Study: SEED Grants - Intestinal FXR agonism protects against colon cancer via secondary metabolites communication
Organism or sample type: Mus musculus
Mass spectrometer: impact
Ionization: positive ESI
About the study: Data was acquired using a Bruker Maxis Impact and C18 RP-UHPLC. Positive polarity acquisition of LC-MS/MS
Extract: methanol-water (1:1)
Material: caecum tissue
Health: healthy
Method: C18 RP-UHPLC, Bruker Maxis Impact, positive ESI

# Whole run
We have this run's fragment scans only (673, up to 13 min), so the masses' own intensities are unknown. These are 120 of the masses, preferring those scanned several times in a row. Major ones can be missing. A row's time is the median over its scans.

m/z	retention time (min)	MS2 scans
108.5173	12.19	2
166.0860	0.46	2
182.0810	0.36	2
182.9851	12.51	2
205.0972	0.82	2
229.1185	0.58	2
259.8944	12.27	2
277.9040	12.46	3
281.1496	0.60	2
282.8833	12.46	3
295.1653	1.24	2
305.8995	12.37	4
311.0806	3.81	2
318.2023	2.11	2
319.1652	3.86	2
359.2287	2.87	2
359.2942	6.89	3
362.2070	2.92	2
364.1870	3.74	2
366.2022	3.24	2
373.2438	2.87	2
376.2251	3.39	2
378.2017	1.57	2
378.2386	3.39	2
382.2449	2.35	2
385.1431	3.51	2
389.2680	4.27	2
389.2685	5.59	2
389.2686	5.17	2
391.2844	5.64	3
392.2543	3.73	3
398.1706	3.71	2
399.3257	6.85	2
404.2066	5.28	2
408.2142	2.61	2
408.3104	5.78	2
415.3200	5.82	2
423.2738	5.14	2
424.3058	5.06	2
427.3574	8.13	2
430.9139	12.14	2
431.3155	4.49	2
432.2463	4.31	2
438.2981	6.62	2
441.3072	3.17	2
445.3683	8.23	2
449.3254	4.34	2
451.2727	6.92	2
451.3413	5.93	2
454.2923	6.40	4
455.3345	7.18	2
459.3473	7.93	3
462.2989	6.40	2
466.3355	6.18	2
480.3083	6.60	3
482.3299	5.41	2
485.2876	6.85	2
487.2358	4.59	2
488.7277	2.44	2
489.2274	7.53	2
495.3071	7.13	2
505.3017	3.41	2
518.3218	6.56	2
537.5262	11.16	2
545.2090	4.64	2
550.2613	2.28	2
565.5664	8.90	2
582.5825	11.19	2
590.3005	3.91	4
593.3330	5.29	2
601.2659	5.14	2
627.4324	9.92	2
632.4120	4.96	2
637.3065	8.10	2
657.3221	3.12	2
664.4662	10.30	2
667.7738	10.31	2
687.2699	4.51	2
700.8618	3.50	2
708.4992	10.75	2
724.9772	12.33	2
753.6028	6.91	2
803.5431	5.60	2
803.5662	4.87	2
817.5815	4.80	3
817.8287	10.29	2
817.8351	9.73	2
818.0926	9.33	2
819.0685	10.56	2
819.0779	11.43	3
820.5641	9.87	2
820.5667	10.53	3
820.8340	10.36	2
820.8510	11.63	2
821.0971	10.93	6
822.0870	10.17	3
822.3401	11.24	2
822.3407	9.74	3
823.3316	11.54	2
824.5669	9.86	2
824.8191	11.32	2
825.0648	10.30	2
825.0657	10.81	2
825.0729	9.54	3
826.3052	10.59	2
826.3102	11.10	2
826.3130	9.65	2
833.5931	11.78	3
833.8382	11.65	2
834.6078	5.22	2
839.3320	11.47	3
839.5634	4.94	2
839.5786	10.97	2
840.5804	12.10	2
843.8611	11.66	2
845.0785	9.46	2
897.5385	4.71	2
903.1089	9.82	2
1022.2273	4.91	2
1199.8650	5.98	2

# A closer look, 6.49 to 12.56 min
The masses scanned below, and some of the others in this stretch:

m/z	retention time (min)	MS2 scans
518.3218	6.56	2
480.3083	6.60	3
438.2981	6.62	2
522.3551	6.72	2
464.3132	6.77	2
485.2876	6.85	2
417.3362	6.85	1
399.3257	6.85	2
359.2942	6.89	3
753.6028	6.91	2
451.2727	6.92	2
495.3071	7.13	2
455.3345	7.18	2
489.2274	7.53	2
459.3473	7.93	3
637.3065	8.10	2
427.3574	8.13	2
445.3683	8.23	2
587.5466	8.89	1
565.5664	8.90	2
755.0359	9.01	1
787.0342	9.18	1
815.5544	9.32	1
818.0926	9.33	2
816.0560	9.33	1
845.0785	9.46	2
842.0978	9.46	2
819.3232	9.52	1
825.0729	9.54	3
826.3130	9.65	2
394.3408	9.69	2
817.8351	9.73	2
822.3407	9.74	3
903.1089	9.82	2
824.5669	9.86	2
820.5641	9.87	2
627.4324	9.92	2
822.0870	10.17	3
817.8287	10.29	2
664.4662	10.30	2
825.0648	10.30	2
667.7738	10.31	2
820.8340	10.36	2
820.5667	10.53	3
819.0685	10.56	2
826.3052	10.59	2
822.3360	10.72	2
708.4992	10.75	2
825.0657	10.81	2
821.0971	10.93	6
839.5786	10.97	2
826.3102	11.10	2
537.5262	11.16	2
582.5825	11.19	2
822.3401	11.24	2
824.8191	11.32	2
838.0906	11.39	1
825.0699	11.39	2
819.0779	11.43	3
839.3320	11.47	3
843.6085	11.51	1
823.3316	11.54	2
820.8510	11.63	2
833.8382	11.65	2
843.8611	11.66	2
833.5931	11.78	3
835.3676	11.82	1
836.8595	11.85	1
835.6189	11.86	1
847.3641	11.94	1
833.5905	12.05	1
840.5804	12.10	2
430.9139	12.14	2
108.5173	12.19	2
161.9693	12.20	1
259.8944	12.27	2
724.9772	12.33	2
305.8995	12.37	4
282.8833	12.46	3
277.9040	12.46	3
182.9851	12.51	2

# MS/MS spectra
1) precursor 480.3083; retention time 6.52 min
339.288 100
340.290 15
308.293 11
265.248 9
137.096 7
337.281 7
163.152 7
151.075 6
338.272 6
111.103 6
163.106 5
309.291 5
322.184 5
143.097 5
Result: Lipid: LPE 18:1 (C23H46NO7P, [M+H]+).
Peak assignments: 137.096: C9H13O+; 151.075: C9H11O2+; 339.288: C21H39O3+ loss of C2H8NO4P

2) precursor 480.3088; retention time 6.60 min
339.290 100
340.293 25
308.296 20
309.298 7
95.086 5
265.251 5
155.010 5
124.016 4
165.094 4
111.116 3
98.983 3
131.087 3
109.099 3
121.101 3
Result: Lipid: LPE 18:1 (C23H46NO7P, [M+H]+). Double-bond position and branching are not determined.
Peak assignments: 95.086: C7H11+; 155.010: C3H8O5P+; 265.251: C18H33O+

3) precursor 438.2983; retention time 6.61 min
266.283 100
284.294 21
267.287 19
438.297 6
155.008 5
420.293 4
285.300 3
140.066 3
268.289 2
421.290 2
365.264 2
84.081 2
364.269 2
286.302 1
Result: Likely formula C21H44NO6P ([M+H]+, ion C21H45NO6P+). Class: Glycerophospholipids.
Peak assignments: 266.283: C18H36N+ loss of C3H9O6P; 284.294: C18H38NO+ loss of C3H7O5P; 438.297: precursor

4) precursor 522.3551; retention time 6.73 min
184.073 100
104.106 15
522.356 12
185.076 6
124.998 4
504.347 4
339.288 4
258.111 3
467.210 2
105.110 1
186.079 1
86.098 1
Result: [M+H]+ of LPC 18:1, C26H52NO7P (rule-based lipid annotation).
Peak assignments: 104.106: C5H14NO+; 184.073: C5H15NO4P+; 339.288: C21H39O3+ loss of C5H14NO4P; 522.356: precursor

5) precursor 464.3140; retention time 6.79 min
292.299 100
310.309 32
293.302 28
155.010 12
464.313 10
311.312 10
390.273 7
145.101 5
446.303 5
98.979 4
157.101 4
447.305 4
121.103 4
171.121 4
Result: Likely formula C23H46NO6P ([M+H]+, ion C23H47NO6P+). Class: Glycerophospholipids.
Possible structures for C23H46NO6P [M+H]+ (probability): CCCCCC=CCC=CCCCCCCCCNCCOP(=O)(O)OCC(O)CO (in silico) (14%); none of these (86%)
Peak assignments: 145.101: C11H13+; 155.010: C3H8O5P+; 157.101: C12H13+; 292.299: C20H38N+ loss of C3H9O6P; 310.309: C20H40NO+ loss of C3H7O5P; 446.303: C23H45NO5P+ loss of H2O; 464.313: precursor

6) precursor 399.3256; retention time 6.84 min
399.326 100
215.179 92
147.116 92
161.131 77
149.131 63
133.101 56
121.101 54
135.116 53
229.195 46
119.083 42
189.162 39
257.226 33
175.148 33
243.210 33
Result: The ion is C27H43O2+. Class: Steroids and steroid derivatives.
Peak assignments: 121.101: C9H13+; 133.101: C10H13+; 135.116: C10H15+; 147.116: C11H15+; 149.131: C11H17+; 161.131: C12H17+; 175.148: C13H19+; 215.179: C16H23+ loss of C11H20O2; 229.195: C17H25+ loss of C10H18O2; 243.210: C18H27+ loss of C9H16O2; 257.226: C19H29+ loss of C8H14O2; 399.326: precursor

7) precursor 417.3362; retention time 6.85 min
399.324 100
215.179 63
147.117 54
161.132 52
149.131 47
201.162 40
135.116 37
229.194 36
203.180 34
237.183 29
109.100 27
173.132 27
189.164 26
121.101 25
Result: The ion is C27H45O3+. Class: Steroids and steroid derivatives.
Possible structures (probability): 3beta,7beta-Dihydroxy-5beta-cholestan-26-oic acid, CC(CCCC(C)C1CCC2C3C(O)CC4CC(O)CCC4(C)C3CCC12C)C(=O)O as [M+H-H2O]+ (15%); 3beta,12alpha-Dihydroxy-5beta-cholestan-26-oic acid, CC(CCCC(C)C1CCC2C3CCC4CC(O)CCC4(C)C3CC(O)C12C)C(=O)O as [M+H-H2O]+ (5%); 3-hydroxy-5-cholestenoic acid, CC(CCCC(C)C1CCC2C3CC=C4CC(O)CCC4(C)C3CCC12C)C(=O)O as [M+H]+ (4%); none of these (76%)
Peak assignments: 109.100: C8H13+; 121.101: C9H13+; 135.116: C10H15+; 147.117: C11H15+; 149.131: C11H17+; 161.132: C12H17+; 173.132: C13H17+; 201.162: C15H21+; 203.180: C15H23+; 215.179: C16H23+; 229.194: C17H25+ loss of C10H20O3; 399.324: C27H43O2+ loss of H2O

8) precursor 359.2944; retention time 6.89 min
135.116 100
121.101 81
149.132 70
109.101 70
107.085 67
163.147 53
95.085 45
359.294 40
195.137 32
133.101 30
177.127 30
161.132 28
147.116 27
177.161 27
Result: The ion is C24H39O2+. Class: Steroids and steroid derivatives.
Peak assignments: 95.085: C7H11+; 107.085: C8H11+; 109.101: C8H13+; 121.101: C9H13+; 133.101: C10H13+; 135.116: C10H15+; 147.116: C11H15+; 149.132: C11H17+; 161.132: C12H17+ loss of C12H22O2; 163.147: C12H19+ loss of C12H20O2; 177.127: C12H17O+ loss of C12H22O; 195.137: C12H19O2+ loss of C12H20; 359.294: precursor

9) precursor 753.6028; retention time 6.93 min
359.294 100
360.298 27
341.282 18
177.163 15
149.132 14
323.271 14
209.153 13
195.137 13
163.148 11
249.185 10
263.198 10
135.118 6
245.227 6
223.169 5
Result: The ion is C48H81O6+. Class: Steroids and steroid derivatives.
Peak assignments: 149.132: C11H17+; 163.148: C12H19+; 177.163: C13H21+; 195.137: C12H19O2+; 209.153: C13H21O2+; 223.169: C14H23O2+; 245.227: C18H29+; 249.185: C16H25O2+; 341.282: C24H37O+; 359.294: C24H39O2+

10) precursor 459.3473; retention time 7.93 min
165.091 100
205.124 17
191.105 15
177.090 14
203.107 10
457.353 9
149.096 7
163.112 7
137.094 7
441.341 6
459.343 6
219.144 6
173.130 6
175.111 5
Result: The ion is C29H47O4+. Class: Prenol lipids.
Possible structures for C29H46O4 [M+H]+ (probability): CC(=CCCC(C)CCCC(C)CCCC1(C)CCc2c(C)c(O)c(C)c(C)c2O1)C(=O)O (in silico) (14%); Cc1c(C)c2c(c(C=O)c1O)CCC(C)(C(=O)CCC(C)CCCC(C)CCCC(C)C)O2 (10%); none of these (76%)
Peak assignments: 149.096: C10H13O+; 163.112: C11H15O+; 165.091: C10H13O2+; 175.111: C12H15O+; 177.090: C11H13O2+; 191.105: C12H15O2+; 203.107: C13H15O2+; 459.343: precursor

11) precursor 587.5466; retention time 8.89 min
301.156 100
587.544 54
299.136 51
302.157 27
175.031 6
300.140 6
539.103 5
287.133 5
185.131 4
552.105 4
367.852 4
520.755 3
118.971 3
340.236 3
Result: Best ion formula, uncertain: C36H72N2NaO2+. This ion alone may not settle the call.

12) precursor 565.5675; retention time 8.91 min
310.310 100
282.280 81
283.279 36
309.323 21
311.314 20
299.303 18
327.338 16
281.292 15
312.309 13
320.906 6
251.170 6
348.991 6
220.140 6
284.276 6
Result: The ion is C36H73N2O2+. A better scan would help confirm this.

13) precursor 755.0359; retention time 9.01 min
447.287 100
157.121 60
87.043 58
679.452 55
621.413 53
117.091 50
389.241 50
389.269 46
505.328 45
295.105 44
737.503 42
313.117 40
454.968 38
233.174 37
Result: Low-mass fragments fit 117.091 C6H13O2+.

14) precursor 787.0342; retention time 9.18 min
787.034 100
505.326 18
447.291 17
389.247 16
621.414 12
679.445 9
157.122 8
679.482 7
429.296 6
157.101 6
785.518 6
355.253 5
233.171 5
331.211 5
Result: Low-mass fragments fit 157.122 C9H17O2+, 157.101 C12H13+.

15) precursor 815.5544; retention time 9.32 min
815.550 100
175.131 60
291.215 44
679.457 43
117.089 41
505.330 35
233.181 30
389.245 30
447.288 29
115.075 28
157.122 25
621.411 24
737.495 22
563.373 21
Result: Low-mass fragments fit 157.122 C9H17O2+, 115.075 C6H11O2+.

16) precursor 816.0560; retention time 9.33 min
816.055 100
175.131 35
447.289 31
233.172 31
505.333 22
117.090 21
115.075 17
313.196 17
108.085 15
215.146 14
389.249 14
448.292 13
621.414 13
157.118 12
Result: Low-mass fragments fit 117.090 C6H13O2+, 115.075 C6H11O2+.

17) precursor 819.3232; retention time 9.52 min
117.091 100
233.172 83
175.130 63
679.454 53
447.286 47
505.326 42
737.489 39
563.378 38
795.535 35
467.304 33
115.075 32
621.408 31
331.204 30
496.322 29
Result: Low-mass fragments fit 117.091 C6H13O2+.

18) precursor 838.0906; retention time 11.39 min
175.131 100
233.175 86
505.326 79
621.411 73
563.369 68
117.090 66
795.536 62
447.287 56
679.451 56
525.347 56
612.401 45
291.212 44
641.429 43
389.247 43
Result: Low-mass fragments fit 117.090 C6H13O2+.

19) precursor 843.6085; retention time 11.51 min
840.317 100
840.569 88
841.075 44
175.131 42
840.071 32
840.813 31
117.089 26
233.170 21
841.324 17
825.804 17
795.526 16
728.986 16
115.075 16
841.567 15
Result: Low-mass fragments fit 115.075 C6H11O2+.

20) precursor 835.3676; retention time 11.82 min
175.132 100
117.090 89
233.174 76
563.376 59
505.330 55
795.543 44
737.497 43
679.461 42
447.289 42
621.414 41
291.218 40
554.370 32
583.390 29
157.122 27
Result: Low-mass fragments fit 157.122 C9H17O2+.

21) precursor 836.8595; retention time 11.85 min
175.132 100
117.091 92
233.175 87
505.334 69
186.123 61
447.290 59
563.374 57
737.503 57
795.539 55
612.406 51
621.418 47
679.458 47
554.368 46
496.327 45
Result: Low-mass fragments fit 117.091 C6H13O2+.

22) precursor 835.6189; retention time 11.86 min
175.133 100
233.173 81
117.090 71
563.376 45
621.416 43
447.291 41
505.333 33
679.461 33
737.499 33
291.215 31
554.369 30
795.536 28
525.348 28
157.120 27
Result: Low-mass fragments fit 117.090 C6H13O2+.

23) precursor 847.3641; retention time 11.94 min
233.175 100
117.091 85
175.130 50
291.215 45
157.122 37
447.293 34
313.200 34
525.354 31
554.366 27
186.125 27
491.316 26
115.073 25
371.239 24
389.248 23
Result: Low-mass fragments fit 157.122 C9H17O2+, 117.091 C6H13O2+.

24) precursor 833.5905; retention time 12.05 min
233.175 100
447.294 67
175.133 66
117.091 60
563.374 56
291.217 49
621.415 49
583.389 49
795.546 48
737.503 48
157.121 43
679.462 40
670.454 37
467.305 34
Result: Low-mass fragments fit 117.091 C6H13O2+.

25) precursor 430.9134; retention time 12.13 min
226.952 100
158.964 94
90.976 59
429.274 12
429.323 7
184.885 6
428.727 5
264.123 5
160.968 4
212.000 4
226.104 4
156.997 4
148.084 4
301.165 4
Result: Reads as salt cluster ion.

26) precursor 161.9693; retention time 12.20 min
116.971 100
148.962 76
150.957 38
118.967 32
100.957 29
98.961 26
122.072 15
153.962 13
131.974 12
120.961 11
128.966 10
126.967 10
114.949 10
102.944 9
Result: Reads as inorganic or metal-containing ion.

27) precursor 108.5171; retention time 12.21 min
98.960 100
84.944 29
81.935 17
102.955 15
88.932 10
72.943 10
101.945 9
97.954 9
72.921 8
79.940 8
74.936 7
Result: Reads as inorganic or metal-containing ion.

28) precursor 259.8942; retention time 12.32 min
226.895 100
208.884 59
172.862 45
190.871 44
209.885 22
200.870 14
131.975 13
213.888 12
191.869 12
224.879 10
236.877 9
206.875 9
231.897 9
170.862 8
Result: Reads as inorganic or metal-containing ion.

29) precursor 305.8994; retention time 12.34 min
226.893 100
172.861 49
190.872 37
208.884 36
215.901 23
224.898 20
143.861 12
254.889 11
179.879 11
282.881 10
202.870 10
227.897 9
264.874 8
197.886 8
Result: Reads as inorganic or metal-containing ion.

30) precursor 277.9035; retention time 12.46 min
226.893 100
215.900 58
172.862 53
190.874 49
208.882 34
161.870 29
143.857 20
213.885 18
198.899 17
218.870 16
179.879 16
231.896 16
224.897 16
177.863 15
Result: Reads as inorganic or metal-containing ion.

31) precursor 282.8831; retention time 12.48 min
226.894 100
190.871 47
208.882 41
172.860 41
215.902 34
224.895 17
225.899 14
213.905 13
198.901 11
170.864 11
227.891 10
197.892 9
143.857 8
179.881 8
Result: Reads as inorganic or metal-containing ion.

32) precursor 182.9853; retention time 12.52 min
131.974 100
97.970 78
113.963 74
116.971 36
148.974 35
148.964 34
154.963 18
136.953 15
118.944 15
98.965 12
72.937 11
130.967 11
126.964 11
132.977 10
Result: Reads as inorganic or metal-containing ion.

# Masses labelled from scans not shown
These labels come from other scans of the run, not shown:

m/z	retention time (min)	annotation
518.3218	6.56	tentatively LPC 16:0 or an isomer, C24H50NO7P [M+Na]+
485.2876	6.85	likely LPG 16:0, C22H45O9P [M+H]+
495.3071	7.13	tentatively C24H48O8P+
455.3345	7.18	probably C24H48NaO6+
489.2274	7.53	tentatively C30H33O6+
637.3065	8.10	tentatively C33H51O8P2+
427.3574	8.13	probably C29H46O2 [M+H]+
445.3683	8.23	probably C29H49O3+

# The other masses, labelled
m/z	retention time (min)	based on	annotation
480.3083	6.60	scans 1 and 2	LPE 18:1, C23H46NO7P [M+H]+
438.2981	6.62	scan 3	probably C21H44NO6P [M+H]+
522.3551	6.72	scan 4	LPC 18:1, C26H52NO7P [M+H]+
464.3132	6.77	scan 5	probably C23H46NO6P [M+H]+
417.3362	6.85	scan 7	C27H45O3+
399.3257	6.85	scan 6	C27H43O2+
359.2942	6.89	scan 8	C24H39O2+
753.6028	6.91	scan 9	C48H81O6+
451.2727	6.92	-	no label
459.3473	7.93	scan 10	C29H47O4+
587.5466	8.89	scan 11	tentatively C36H72N2NaO2+
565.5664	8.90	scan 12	probably C36H73N2O2+
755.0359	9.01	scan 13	no label
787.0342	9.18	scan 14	no label
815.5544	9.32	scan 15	no label
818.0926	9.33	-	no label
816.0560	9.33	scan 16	no label
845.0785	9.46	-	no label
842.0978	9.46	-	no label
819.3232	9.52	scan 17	no label
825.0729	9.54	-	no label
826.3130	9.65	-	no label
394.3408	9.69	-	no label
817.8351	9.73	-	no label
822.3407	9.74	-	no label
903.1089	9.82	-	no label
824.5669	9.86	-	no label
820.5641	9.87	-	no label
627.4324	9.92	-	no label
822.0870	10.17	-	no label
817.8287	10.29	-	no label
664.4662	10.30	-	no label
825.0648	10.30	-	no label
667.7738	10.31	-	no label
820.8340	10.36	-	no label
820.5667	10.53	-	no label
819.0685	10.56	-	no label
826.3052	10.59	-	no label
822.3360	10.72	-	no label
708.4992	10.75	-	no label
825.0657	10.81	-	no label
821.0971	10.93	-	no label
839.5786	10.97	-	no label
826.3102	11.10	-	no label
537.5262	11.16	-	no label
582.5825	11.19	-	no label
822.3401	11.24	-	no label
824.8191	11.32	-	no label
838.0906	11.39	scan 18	no label
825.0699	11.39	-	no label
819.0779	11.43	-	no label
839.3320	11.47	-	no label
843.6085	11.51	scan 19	no label
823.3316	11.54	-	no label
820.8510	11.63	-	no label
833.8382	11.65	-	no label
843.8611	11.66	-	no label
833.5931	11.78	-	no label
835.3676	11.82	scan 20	no label
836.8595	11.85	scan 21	no label
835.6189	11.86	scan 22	no label
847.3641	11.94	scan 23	no label
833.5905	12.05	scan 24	no label
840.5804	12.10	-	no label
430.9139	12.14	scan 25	probably a salt cluster ion
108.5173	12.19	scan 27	probably an inorganic or metal-containing ion
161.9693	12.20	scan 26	probably an inorganic or metal-containing ion
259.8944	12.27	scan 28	probably an inorganic or metal-containing ion
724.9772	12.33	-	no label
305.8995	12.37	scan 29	probably an inorganic or metal-containing ion
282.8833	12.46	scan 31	probably an inorganic or metal-containing ion
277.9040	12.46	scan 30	probably an inorganic or metal-containing ion
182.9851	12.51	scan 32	probably an inorganic or metal-containing ion